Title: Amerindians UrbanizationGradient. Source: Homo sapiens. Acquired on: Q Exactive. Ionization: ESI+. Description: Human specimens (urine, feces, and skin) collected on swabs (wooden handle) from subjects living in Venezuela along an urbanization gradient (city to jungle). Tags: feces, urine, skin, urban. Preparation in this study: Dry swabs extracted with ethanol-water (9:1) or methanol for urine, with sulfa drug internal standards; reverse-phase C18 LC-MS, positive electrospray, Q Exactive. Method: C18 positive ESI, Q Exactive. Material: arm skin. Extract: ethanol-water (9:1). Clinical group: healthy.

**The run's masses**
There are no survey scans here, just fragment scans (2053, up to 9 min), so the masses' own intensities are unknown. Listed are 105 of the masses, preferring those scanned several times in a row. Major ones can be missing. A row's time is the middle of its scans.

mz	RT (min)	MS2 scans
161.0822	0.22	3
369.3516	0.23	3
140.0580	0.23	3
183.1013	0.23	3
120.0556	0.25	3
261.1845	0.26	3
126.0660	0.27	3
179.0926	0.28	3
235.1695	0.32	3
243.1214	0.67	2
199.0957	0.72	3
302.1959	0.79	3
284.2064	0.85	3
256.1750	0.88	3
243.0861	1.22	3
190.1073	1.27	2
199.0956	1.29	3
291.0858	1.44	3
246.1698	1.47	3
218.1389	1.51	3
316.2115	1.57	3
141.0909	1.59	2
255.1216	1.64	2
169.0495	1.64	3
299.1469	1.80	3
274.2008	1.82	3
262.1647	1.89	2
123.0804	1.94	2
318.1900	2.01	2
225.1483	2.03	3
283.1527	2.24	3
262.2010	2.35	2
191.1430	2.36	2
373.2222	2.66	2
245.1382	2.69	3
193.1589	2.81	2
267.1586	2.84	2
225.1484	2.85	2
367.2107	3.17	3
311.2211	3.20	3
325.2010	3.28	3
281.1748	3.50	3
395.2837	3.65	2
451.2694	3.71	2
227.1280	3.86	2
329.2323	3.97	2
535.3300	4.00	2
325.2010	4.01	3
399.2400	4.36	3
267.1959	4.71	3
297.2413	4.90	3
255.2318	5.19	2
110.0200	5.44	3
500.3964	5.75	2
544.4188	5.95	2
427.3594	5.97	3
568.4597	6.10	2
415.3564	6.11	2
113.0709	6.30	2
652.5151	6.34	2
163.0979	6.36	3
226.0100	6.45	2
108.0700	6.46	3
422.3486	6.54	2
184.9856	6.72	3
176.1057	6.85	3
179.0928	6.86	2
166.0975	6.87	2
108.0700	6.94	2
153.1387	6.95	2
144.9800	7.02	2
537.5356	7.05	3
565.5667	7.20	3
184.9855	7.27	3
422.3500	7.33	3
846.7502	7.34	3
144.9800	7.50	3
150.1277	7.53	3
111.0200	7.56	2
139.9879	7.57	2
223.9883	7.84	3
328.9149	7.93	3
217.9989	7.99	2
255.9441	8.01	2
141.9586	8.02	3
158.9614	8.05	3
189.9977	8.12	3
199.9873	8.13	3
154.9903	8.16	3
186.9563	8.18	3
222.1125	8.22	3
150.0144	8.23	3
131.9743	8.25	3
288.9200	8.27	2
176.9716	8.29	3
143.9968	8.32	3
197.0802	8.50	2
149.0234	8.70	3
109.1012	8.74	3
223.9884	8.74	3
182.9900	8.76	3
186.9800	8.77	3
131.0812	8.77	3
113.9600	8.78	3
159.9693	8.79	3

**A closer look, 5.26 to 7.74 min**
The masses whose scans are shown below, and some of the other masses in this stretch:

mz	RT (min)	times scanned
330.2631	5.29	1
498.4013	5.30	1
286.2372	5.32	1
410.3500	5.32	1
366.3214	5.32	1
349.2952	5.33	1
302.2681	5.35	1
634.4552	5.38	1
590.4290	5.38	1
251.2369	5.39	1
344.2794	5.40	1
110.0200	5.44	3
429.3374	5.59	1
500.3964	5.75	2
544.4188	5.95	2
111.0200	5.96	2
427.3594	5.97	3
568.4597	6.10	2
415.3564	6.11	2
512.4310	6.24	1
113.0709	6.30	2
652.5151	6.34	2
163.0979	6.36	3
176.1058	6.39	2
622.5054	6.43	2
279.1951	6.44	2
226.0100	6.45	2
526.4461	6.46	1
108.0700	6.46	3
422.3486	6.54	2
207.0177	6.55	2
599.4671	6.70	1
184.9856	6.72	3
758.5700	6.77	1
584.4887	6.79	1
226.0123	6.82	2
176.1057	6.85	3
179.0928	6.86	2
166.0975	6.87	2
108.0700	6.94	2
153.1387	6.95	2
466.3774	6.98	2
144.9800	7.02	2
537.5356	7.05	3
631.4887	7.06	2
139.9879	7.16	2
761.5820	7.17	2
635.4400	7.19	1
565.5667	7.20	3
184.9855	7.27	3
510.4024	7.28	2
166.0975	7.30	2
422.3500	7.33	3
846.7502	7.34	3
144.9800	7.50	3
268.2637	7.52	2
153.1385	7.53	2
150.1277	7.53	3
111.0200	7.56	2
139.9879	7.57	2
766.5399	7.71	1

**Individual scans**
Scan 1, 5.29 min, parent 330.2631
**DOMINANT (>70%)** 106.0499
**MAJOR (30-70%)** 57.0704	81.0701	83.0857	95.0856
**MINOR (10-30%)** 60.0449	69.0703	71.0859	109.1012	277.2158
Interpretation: Ion formula C18H36NO4+; adduct and structure open. Estimated probability 0.99.
Peaks: 57.0704: C4H9+; 69.0703: C5H9+; 71.0859: C5H11+; 81.0701: C6H9+; 83.0857: C6H11+; 95.0856: C7H11+; 109.1012: C8H13+; 277.2158: C18H29O2+ loss of 2 H2O + NH3

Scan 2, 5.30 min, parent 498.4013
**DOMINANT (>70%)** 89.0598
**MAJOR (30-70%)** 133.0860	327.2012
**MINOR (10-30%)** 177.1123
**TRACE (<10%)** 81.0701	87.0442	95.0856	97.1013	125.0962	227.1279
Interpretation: Ion C25H56NO8+, likely [M+NH4]+ of C25H52O8; structure open. Estimated probability 0.95. Likely class: Organooxygen compounds.
Structure candidates for C25H52O8 [M+NH4]+, most likely first: CCCCCCCCCCCOCCOCCOCCOCCOCCOCCOCCO (10%); CCCCCCCCCC(C)OCCOCCOCCOCCOCCOCCOCCO (in silico) (3%); none of these (87%)
Peaks: 87.0442: C4H7O2+; 89.0598: C4H9O2+; 95.0856: C7H11+; 97.1013: C7H13+; 177.1123: C8H17O4+; 227.1279: C12H19O4+; 327.2012: C14H31O8+

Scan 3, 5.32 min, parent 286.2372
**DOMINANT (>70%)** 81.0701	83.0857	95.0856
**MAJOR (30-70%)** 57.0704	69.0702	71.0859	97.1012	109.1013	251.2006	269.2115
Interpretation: Level 3: related to the [M+NH4]+ ion of Neodihydroprotolichesterinic acid, CC1C(=O)OC(CCCCCCCCCC(C)(C)C)C1C(=O)O, with -C3H6O (-58.0419 Da). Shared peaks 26, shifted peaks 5. So [M+NH4]+ of C16H28O3. The link is tentative.
Peaks: 57.0704: C4H9+; 69.0702: C5H9+; 71.0859: C5H11+; 81.0701: C6H9+; 83.0857: C6H11+; 95.0856: C7H11+; 97.1012: C7H13+; 109.1013: C8H13+; 251.2006: C16H27O2+ loss of H2O + NH3; 269.2115: C16H29O3+ loss of NH3

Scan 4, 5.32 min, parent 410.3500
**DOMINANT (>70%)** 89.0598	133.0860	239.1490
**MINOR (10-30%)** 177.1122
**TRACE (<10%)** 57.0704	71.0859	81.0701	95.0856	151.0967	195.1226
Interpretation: Ion C21H48NO6+, likely [M+NH4]+ of C21H44O6; structure open. Estimated probability 0.99.
Structure candidates for C21H44O6 [M+NH4]+, most likely first: 2-[2-[2-[2-(2-undecoxyethoxy)ethoxy]ethoxy]ethoxy]ethanol, CCCCCCCCCCCOCCOCCOCCOCCOCCO (23%); CCCCCCCCCC(C)OCCOCCOCCOCCOCCO (13%); none of these (64%)
Peaks: 57.0704: C4H9+; 71.0859: C5H11+; 151.0967: C6H15O4+; 195.1226: C8H19O5+; 239.1490: C10H23O6+

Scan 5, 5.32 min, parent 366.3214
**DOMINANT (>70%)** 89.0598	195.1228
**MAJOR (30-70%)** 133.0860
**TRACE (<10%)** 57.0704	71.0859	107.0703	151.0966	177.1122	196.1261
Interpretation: Ion C19H44NO5+, likely [M+NH4]+ of C19H40O5; structure open. Estimated probability 0.99.
Structure candidates for C19H40O5 [M+NH4]+, most likely first: 2-[2-[2-(2-undecoxyethoxy)ethoxy]ethoxy]ethanol, CCCCCCCCCCCOCCOCCOCCOCCO (49%); none of these (51%)
Peaks: 107.0703: C4H11O3+; 151.0966: C6H15O4+; 195.1228: C8H19O5+

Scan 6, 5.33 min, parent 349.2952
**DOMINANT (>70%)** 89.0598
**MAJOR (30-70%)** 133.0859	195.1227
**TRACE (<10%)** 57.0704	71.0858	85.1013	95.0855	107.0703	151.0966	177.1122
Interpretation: Comes out with scan 5, and together they fit one molecule, C19H40O5, as [M+NH4]+ there and [M+H]+ here. That would make the ion C19H41O5+.
Peaks: 57.0704: C4H9+; 71.0858: C5H11+; 107.0703: C4H11O3+; 151.0966: C6H15O4+; 195.1227: C8H19O5+

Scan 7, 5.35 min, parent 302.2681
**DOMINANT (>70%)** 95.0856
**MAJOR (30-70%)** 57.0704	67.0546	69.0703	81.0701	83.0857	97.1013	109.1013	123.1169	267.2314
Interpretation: Ion formula C17H36NO3+; adduct and structure open. Estimated probability 0.98.
Peaks: 57.0704: C4H9+; 67.0546: C5H7+; 69.0703: C5H9+; 81.0701: C6H9+; 83.0857: C6H11+; 95.0856: C7H11+; 97.1013: C7H13+; 109.1013: C8H13+; 123.1169: C9H15+; 267.2314: C17H31O2+ loss of H2O + NH3

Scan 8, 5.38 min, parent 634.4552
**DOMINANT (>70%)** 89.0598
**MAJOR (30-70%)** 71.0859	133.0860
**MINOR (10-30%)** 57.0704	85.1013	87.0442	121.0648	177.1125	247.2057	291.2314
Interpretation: Neutral formula C33H60O10 ([M+NH4]+); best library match Nonoxynol-9, SMILES CCCCCCCCCc1ccc(OCCOCCOCCOCCOCCOCCOCCOCCOCCO)cc1.
Peaks: 57.0704: C4H9+ (*CCCC); 71.0859: C5H11+ (*CCCCC); 85.1013: C6H13+ (*CCCCCC); 87.0442: C4H7O2+; 89.0598: C4H9O2+ (*CCOCCO); 121.0648: C8H9O+; 177.1125: C8H17O4+ (*CCOCCOCCOCCO); 247.2057: C17H27O+ (*CCOc1ccc(CCCCCCCCC)cc1); 291.2314: C19H31O2+ (*CCOCCOc1ccc(CCCCCCCCC)cc1)

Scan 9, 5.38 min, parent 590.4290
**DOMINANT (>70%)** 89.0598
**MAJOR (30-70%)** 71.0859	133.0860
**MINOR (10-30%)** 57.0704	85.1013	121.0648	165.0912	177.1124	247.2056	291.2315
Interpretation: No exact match. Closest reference: Nonoxynol-9, CCCCCCCCCc1ccc(OCCOCCOCCOCCOCCOCCOCCOCCOCCO)cc1 ([M+NH4]+ 634.4525), shifted by -44.0262 (-C2H4O). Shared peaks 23, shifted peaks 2. That gives C31H56O9 ([M+NH4]+). The link is tentative.
Peaks: 57.0704: C4H9+; 71.0859: C5H11+; 85.1013: C6H13+; 121.0648: C8H9O+; 165.0912: C10H13O2+; 247.2056: C17H27O+; 291.2315: C19H31O2+

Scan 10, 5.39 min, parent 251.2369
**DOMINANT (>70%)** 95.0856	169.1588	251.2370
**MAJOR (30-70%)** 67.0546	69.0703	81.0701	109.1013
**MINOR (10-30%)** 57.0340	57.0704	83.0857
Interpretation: Ion formula C17H31O+; adduct and structure open. Estimated probability 1.00.
Peaks: 57.0340: C3H5O+; 57.0704: C4H9+; 67.0546: C5H7+; 69.0703: C5H9+; 81.0701: C6H9+; 83.0857: C6H11+; 95.0856: C7H11+; 109.1013: C8H13+; 169.1588: C11H21O+ loss of C6H10; 251.2370: C17H31O+ (precursor)

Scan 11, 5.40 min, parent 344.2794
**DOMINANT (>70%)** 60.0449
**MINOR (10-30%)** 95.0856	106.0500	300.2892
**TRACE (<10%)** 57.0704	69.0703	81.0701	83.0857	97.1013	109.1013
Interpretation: Ion formula C19H38NO4+; adduct and structure open. Estimated probability 1.00.
Peaks: 57.0704: C4H9+; 60.0449: C2H6NO+; 69.0703: C5H9+; 81.0701: C6H9+; 83.0857: C6H11+; 95.0856: C7H11+; 97.1013: C7H13+; 106.0500: C3H8NO3+; 109.1013: C8H13+; 300.2892: C18H38NO2+ loss of CO2

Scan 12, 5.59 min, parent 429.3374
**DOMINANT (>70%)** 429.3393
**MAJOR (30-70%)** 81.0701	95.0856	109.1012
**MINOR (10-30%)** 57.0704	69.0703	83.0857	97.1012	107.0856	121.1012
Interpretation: [M+H]+ of C28H44O3. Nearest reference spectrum Ergosterol peroxide, CC(C)C(C)C=CC(C)C1CCC2C1(C)CCC1C23C=CC2(CC(O)CCC12C)OO3; the fit is partial, so an isomer is as likely.
Peaks: 57.0704: C4H9+; 69.0703: C5H9+; 81.0701: C6H9+; 83.0857: C6H11+; 95.0856: C7H11+; 97.1012: C7H13+; 107.0856: C8H11+; 109.1012: C8H13+; 429.3393: C28H45O3+ (precursor)

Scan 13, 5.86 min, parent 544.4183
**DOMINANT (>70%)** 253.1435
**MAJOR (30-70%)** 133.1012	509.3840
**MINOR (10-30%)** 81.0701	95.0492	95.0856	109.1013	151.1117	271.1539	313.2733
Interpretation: Ion C30H58NO7+, likely [M+NH4]+ of C30H54O7; structure open. Estimated probability 0.92.
Peaks: 81.0701: C6H9+; 95.0492: C6H7O+; 95.0856: C7H11+; 109.1013: C8H13+; 151.1117: C10H15O+; 253.1435: C14H21O4+; 271.1539: C14H23O5+; 313.2733: C19H37O3+; 509.3840: C30H53O6+ loss of H2O + NH3

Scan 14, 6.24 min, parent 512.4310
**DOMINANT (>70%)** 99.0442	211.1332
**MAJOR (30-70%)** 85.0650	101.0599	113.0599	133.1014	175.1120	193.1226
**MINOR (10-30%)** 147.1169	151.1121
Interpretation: Best ion formula, uncertain: C30H58NO5+. Estimated probability 0.78.
Peaks: 85.0650: C5H9O+; 99.0442: C5H7O2+; 101.0599: C5H9O2+; 113.0599: C6H9O2+; 147.1169: C11H15+; 151.1121: C10H15O+; 175.1120: C12H15O+; 193.1226: C12H17O2+; 211.1332: C12H19O3+

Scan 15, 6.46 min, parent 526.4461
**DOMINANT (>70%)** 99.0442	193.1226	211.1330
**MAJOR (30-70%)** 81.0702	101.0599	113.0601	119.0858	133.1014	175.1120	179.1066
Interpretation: Level 4: C31H60NO5+.
Peaks: 81.0702: C6H9+; 99.0442: C5H7O2+; 101.0599: C5H9O2+; 113.0601: C6H9O2+; 119.0858: C9H11+; 175.1120: C12H15O+; 179.1066: C11H15O2+; 193.1226: C12H17O2+; 211.1330: C12H19O3+

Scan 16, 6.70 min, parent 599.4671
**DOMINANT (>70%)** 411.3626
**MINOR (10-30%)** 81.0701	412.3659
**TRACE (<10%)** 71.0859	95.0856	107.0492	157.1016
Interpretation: Ion C38H63O5+, likely [M+H]+ of C38H62O5; structure open. Estimated probability 0.79.
Structure candidates for C38H62O5 [M+H]+, most likely first: CCC(CCC(C)C1CCC2C3C(=O)C=C4CC(OC(=O)CCCCCCCC(=O)O)CCC4(C)C3CCC12C)C(C)C (in silico) (13%); CCCCCCCCCCCCC=CC12C(=O)OC3(C)OC4(C)OC(=O)C(=CC1CCCCCCCCCCCC)C4C32 (6%); none of these (81%)
Peaks: 81.0701: C6H9+; 411.3626: C29H47O+

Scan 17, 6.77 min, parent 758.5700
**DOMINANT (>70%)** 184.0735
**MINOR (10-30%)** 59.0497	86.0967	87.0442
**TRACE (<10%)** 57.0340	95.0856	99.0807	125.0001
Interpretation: [M+H]+ of PC 34:2, C42H80NO8P (rule-based lipid annotation).
Peaks: 59.0497: C3H7O+; 86.0967: C5H12N+; 87.0442: C4H7O2+; 125.0001: C2H6O4P+; 184.0735: C5H15NO4P+

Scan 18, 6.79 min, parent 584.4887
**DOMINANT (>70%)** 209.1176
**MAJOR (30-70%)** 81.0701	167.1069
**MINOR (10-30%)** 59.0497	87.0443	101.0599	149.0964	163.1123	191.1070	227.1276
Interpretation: Level 4: C34H62O6 | [M+NH4]+.
Peaks: 59.0497: C3H7O+; 81.0701: C6H9+; 87.0443: C4H7O2+; 101.0599: C5H9O2+; 149.0964: C10H13O+; 163.1123: C11H15O+; 167.1069: C10H15O2+; 191.1070: C12H15O2+; 209.1176: C12H17O3+; 227.1276: C12H19O4+

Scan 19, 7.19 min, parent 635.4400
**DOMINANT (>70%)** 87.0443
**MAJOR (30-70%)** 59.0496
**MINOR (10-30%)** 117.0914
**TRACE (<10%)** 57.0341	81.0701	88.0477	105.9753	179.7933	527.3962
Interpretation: By mass alone: 117.0914 C6H13O2+, 87.0443 C4H7O2+, 59.0496 C3H7O+.

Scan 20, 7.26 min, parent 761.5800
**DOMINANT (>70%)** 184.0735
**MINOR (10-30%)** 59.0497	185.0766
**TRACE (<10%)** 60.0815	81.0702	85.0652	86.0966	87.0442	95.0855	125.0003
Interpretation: Ion formula C41H82N2O8P+; adduct and structure open. Estimated probability 0.97. Likely class: Glycerophospholipids.
Peaks: 59.0497: C3H7O+; 86.0966: C5H12N+; 87.0442: C4H7O2+; 184.0735: C5H15NO4P+

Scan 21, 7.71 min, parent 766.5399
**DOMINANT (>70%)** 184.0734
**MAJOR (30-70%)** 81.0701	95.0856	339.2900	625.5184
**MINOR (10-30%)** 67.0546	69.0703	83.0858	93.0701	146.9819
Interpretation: Ion formula C43H77NO8P+; adduct and structure open. Estimated probability 0.93.
Peaks: 67.0546: C5H7+; 69.0703: C5H9+; 81.0701: C6H9+; 83.0858: C6H11+; 93.0701: C7H9+; 95.0856: C7H11+; 184.0734: C5H15NO4P+; 339.2900: C21H39O3+

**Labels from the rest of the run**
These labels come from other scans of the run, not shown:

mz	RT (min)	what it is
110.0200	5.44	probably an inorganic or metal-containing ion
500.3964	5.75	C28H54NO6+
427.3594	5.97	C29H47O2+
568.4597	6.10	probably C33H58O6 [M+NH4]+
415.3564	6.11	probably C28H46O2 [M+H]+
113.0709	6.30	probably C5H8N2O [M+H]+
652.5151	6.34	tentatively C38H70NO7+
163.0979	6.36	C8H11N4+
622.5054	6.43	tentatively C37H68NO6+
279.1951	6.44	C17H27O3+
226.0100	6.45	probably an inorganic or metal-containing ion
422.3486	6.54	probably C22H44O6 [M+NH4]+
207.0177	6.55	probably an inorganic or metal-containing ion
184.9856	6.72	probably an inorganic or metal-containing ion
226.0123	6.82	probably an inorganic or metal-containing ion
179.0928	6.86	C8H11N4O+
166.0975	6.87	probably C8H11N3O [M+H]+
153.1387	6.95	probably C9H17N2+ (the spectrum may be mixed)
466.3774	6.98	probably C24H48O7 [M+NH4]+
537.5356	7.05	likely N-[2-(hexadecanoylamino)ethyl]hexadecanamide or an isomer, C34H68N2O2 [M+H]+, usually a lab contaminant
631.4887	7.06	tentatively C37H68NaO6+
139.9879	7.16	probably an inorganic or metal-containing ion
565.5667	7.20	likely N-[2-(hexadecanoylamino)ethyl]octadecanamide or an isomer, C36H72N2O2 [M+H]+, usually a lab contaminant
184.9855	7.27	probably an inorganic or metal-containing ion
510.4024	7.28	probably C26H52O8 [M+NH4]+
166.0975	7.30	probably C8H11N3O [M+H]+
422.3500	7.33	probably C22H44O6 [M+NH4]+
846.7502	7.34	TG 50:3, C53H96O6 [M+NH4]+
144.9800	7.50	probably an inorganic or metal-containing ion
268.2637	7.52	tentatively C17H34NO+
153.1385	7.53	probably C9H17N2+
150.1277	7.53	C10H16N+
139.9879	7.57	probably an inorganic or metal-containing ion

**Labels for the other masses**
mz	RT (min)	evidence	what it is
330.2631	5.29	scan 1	C18H36NO4+
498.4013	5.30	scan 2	probably C25H52O8 [M+NH4]+
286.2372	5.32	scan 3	probably C16H28O3 [M+NH4]+
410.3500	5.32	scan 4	probably C21H44O6 [M+NH4]+
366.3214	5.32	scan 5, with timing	probably [M+NH4]+ of the molecule that gives 349.2952 (C19H40O5)
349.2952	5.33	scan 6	probably C19H40O5 [M+H]+
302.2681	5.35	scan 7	C17H36NO3+
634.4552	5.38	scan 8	putatively Nonoxynol-9, C33H60O10 [M+NH4]+, usually a lab contaminant
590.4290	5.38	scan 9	probably C31H56O9 [M+NH4]+
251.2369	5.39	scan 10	C17H31O+
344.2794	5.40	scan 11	C19H38NO4+
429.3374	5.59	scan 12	tentatively Ergosterol peroxide or an isomer, C28H44O3 [M+H]+
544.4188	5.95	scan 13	probably C30H54O7 [M+NH4]+
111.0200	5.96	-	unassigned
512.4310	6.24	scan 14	tentatively C30H58NO5+
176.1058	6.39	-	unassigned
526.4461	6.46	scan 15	C31H60NO5+
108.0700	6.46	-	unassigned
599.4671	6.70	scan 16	probably C38H62O5 [M+H]+
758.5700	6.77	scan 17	PC 34:2, C42H80NO8P [M+H]+
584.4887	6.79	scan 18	probably C34H62O6 [M+NH4]+
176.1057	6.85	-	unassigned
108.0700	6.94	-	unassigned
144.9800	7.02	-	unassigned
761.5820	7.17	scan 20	C41H82N2O8P+
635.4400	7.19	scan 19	unassigned
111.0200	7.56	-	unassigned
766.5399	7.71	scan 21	C43H77NO8P+

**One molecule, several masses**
- At 5.33 min, 2 masses probably come from one molecule, C19H40O5: 349.2952 [M+H]+ and 366.3214 [M+NH4]+.